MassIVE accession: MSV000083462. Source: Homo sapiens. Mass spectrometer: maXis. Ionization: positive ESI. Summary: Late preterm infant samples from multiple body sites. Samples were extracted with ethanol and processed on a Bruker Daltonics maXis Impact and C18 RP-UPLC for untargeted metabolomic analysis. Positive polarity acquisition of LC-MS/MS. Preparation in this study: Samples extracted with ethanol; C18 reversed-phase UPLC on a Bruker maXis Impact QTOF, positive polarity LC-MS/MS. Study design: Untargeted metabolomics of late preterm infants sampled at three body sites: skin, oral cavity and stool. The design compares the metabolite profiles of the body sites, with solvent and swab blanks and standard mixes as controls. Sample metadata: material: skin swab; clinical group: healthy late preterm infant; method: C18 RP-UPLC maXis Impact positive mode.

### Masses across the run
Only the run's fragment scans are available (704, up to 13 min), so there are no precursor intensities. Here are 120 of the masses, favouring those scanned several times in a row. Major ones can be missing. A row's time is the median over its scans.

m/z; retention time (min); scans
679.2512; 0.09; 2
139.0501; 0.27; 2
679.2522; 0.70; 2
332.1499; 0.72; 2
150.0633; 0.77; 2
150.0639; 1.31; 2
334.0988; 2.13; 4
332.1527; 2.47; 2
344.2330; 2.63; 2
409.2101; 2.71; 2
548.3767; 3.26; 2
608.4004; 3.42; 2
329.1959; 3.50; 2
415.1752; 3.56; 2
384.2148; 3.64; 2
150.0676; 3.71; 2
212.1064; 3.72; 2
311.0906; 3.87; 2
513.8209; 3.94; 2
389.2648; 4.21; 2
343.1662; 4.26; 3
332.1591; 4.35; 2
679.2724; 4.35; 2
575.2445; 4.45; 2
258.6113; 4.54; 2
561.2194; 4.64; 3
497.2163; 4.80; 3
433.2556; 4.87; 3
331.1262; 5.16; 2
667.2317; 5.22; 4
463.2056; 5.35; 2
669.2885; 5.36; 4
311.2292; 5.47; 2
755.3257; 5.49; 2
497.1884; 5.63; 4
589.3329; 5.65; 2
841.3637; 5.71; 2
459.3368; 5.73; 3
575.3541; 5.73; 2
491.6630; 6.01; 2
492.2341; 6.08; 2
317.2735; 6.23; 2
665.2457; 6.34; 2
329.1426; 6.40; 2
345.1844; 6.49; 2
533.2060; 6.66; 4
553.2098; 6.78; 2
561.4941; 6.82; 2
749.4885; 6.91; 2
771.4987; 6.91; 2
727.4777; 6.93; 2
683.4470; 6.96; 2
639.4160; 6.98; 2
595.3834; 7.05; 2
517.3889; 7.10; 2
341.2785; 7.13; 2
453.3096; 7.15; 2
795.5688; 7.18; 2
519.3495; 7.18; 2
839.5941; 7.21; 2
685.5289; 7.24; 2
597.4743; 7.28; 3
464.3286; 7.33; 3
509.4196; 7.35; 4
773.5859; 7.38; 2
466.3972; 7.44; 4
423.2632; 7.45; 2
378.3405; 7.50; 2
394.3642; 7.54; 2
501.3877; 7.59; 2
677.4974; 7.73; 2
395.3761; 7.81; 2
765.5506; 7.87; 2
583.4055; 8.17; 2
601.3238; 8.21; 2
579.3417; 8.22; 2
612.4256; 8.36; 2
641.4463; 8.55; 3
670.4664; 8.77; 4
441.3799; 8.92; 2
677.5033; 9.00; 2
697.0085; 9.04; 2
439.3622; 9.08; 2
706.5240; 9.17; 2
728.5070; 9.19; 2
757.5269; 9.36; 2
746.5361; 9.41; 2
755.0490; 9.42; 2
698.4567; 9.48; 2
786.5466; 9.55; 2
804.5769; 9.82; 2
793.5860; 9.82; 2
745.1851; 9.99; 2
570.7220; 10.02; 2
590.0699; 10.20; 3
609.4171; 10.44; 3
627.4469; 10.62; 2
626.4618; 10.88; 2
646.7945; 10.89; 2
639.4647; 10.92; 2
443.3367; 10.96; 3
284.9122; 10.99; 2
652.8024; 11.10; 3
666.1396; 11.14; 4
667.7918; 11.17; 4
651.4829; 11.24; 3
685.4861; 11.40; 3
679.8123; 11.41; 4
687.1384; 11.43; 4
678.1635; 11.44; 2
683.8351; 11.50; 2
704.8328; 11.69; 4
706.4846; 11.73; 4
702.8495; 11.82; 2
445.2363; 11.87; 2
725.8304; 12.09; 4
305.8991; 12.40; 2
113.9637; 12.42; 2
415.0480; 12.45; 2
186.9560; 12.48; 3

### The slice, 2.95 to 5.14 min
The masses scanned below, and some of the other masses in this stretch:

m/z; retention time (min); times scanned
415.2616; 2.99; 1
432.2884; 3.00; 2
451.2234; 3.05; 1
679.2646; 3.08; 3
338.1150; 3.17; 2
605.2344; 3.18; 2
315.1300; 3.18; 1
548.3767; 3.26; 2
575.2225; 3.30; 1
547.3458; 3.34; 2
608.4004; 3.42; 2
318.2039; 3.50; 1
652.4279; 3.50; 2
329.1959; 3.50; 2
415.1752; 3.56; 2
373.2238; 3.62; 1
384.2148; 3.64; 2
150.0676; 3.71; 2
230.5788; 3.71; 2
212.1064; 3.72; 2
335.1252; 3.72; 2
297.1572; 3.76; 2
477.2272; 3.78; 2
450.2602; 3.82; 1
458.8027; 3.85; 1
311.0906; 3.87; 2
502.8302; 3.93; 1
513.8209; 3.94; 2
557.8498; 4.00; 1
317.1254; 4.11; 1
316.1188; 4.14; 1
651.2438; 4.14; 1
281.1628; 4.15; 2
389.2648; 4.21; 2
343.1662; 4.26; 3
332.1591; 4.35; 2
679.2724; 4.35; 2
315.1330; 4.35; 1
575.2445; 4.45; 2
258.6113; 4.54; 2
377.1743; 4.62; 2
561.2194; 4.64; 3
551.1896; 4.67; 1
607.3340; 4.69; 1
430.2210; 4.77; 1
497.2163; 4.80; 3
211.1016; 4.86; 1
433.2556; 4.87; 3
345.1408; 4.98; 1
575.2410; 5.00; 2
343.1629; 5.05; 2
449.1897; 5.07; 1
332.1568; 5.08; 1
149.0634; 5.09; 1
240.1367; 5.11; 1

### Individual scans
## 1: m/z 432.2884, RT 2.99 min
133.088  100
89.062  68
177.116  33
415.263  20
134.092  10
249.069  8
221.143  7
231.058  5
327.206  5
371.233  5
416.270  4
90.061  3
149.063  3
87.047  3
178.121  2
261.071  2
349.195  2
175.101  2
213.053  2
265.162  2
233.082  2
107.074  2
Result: Best ion formula, uncertain: C24H38N3O4+. This scan alone may not settle the call. (p = 0.72).
Peak formulas, by exact mass:
- 327.206 = C20H27N2O2+
- 371.233 = C22H31N2O3+ loss of C2H7NO
- 415.263 = C24H35N2O4+ loss of NH3

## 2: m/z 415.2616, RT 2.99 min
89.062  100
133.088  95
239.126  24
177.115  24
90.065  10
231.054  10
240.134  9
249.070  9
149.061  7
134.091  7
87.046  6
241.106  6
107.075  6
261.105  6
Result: Best ion formula, uncertain: C24H35N2O4+. This ion alone may not settle the call. (p = 0.53).
Peak formulas, by exact mass:
- 149.061 = C9H9O2+
- 239.126 = C13H19O4+

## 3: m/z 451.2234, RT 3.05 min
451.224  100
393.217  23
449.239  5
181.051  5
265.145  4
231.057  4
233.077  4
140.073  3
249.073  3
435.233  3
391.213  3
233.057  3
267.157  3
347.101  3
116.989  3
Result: Fragments with one fitting formula: 140.073 C7H10NO2+. Candidate ion formulas, none certain: C22H37NaO6P+ 0.09. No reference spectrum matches.

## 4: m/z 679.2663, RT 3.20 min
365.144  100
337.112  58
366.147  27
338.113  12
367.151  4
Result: Candidate ion formulas, none certain: C33H43O15+ 0.15. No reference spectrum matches.

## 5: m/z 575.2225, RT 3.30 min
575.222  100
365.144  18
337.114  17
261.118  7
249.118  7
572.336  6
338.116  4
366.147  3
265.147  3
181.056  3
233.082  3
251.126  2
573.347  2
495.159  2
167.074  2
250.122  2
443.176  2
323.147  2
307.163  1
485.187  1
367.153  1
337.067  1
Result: Best ion formula, uncertain: C31H36NaO9+. This scan alone may not settle the call.

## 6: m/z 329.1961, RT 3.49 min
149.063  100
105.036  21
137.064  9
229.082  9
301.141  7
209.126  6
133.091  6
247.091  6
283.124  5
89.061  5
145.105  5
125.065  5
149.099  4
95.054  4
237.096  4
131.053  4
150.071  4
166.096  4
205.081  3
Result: Ion formula C17H29O6+; adduct and structure open. This ion alone may not settle the call. Some main peaks are unassigned, so the spectrum may be mixed.

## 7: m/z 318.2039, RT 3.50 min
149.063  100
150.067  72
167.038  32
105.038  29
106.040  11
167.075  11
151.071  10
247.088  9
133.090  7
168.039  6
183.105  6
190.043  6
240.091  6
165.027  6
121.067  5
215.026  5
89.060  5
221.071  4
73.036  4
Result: Ion formula C19H28NO3+; adduct and structure open. Some main peaks are unassigned, so the spectrum may be mixed.

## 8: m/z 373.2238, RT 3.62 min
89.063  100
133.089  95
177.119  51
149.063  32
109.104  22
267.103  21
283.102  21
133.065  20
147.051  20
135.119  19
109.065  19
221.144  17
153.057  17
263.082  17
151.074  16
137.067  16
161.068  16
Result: Ion formula C19H33O7+; adduct and structure open. This scan alone may not settle the call. Some main peaks are unassigned, so the spectrum may be mixed.

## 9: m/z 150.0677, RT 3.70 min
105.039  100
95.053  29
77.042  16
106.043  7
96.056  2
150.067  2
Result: Best ion formula, uncertain: C7H8N3O+. This scan alone may not settle the call. Some main peaks are unassigned, so the spectrum may be mixed.

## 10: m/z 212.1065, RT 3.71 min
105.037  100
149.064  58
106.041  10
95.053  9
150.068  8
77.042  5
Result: Candidate ion formulas, none certain: C6H18N3O3S+ 0.45. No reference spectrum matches.

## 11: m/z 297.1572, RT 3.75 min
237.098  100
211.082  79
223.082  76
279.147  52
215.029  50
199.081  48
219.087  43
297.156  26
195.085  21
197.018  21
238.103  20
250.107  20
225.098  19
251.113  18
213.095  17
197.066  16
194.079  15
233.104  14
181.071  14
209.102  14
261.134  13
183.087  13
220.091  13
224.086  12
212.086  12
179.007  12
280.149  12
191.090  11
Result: Likely formula C18H20N2O2 ([M+H]+, ion C18H21N2O2+). Some main peaks are unassigned, so the spectrum may be mixed.

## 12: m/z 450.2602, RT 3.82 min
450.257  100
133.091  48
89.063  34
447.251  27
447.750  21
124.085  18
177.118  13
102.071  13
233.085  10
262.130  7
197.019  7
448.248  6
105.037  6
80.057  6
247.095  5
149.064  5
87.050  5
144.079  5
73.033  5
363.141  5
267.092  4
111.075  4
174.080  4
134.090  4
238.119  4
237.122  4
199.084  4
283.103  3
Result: Best ion formula, uncertain: C21H37N3NaO6+. This ion alone may not settle the call.

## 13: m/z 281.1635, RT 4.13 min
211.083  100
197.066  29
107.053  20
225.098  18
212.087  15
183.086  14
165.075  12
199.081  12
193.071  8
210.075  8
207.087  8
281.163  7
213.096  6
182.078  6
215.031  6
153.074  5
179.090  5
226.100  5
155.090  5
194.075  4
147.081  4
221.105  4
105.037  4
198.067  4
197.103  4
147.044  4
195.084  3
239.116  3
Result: Candidate ion formulas, none certain: C13H21N4O3+ 0.34. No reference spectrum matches.

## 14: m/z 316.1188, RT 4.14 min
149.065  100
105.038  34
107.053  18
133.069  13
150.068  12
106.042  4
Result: Candidate ion formulas, none certain: C14H22NO5S+ 0.15. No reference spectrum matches.

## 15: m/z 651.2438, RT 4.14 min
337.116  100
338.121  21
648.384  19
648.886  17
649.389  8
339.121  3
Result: Best ion formula, uncertain: C34H36N4NaO8+. (p = 0.64)

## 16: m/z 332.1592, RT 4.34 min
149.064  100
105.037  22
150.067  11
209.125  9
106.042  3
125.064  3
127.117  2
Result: Best ion formula, uncertain: C16H27ClNO4+. This scan alone may not settle the call. Some main peaks are unassigned, so the spectrum may be mixed.

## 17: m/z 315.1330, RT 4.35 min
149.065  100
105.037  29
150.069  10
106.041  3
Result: Best ion formula, uncertain: C17H19N2O4+. This scan alone may not settle the call. Some main peaks are unassigned, so the spectrum may be mixed.

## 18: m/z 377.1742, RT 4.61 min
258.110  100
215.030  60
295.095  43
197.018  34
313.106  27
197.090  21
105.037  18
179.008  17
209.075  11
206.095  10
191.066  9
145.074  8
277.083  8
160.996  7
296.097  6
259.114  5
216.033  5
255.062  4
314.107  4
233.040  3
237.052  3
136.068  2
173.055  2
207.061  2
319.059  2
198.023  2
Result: Best ion formula, uncertain: C19H30KO5+. This ion alone may not settle the call. Some main peaks are unassigned, so the spectrum may be mixed.

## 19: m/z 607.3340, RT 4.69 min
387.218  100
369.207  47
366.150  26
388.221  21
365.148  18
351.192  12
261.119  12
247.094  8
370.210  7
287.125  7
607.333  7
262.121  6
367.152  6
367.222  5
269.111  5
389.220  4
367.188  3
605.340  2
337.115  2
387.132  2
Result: Candidate ion formulas, none certain: C33H53O6P2+ 0.11. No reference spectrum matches.

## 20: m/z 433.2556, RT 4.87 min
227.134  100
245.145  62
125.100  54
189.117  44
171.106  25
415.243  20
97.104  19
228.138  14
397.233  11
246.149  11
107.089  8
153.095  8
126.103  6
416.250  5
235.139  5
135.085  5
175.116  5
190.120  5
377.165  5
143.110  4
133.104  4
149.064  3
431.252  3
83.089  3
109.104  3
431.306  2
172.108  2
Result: Mass differences fit H2O to 415.243, 2 H2O to 397.233. No formula scored well. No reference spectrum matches.

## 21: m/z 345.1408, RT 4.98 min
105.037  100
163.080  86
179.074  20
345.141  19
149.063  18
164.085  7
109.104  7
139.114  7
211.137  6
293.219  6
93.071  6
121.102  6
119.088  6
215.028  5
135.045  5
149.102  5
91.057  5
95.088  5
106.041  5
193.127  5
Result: Fragments with one fitting formula: 121.102 C9H13+, 93.071 C7H9+. No formula scored well. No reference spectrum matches.

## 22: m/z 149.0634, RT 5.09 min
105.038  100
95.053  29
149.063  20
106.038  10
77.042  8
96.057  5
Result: Candidate ion formulas, none certain: C6H13O2S+ 0.09. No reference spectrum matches.

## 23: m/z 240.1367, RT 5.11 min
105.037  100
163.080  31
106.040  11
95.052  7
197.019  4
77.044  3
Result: Candidate ion formulas, none certain: C8H22N3O3S+ 0.27. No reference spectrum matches.

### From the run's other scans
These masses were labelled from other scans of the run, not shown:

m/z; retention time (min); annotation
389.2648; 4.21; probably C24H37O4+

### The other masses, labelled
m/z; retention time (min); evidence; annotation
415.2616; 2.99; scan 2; tentatively C24H35N2O4+
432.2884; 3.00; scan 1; tentatively C24H38N3O4+
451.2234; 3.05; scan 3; not assigned
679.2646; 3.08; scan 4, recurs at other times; not assigned (perhaps background, or a peak's tail)
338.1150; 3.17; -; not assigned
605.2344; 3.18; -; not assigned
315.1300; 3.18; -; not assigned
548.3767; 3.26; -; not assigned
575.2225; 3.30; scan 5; tentatively C31H36NaO9+
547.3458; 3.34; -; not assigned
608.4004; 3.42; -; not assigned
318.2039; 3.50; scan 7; probably C19H28NO3+ (the spectrum may be mixed)
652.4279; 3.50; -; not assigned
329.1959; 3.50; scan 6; probably C17H29O6+ (the spectrum may be mixed)
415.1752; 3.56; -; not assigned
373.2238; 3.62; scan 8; probably C19H33O7+ (the spectrum may be mixed)
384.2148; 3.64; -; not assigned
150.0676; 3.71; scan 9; tentatively C7H8N3O+ (the spectrum may be mixed)
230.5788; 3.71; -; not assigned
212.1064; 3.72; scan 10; not assigned
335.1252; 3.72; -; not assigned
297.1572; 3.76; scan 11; probably C18H20N2O2 [M+H]+ (the spectrum may be mixed)
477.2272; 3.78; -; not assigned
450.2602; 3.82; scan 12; tentatively C21H37N3NaO6+
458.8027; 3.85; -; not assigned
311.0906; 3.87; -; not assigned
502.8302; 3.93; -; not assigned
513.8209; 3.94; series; probably an ethoxylated polymer, one of a series 44.026 Da apart in neutral mass
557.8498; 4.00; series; probably an ethoxylated polymer, one of a series 44.026 Da apart in neutral mass
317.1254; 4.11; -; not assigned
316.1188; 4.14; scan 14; not assigned
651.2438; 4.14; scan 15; tentatively C34H36N4NaO8+
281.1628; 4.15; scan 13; not assigned
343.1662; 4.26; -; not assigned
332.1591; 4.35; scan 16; tentatively C16H27ClNO4+ (the spectrum may be mixed)
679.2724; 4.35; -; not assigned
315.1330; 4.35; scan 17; tentatively C17H19N2O4+ (the spectrum may be mixed)
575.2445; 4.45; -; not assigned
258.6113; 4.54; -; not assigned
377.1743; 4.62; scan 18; tentatively C19H30KO5+ (the spectrum may be mixed)
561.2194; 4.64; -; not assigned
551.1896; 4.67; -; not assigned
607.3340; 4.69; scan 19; not assigned
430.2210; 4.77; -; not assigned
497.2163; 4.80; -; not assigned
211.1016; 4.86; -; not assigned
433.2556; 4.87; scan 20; not assigned
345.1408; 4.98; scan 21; not assigned
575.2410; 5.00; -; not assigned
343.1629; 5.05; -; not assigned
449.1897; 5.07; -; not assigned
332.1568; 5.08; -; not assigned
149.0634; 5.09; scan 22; not assigned
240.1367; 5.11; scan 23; not assigned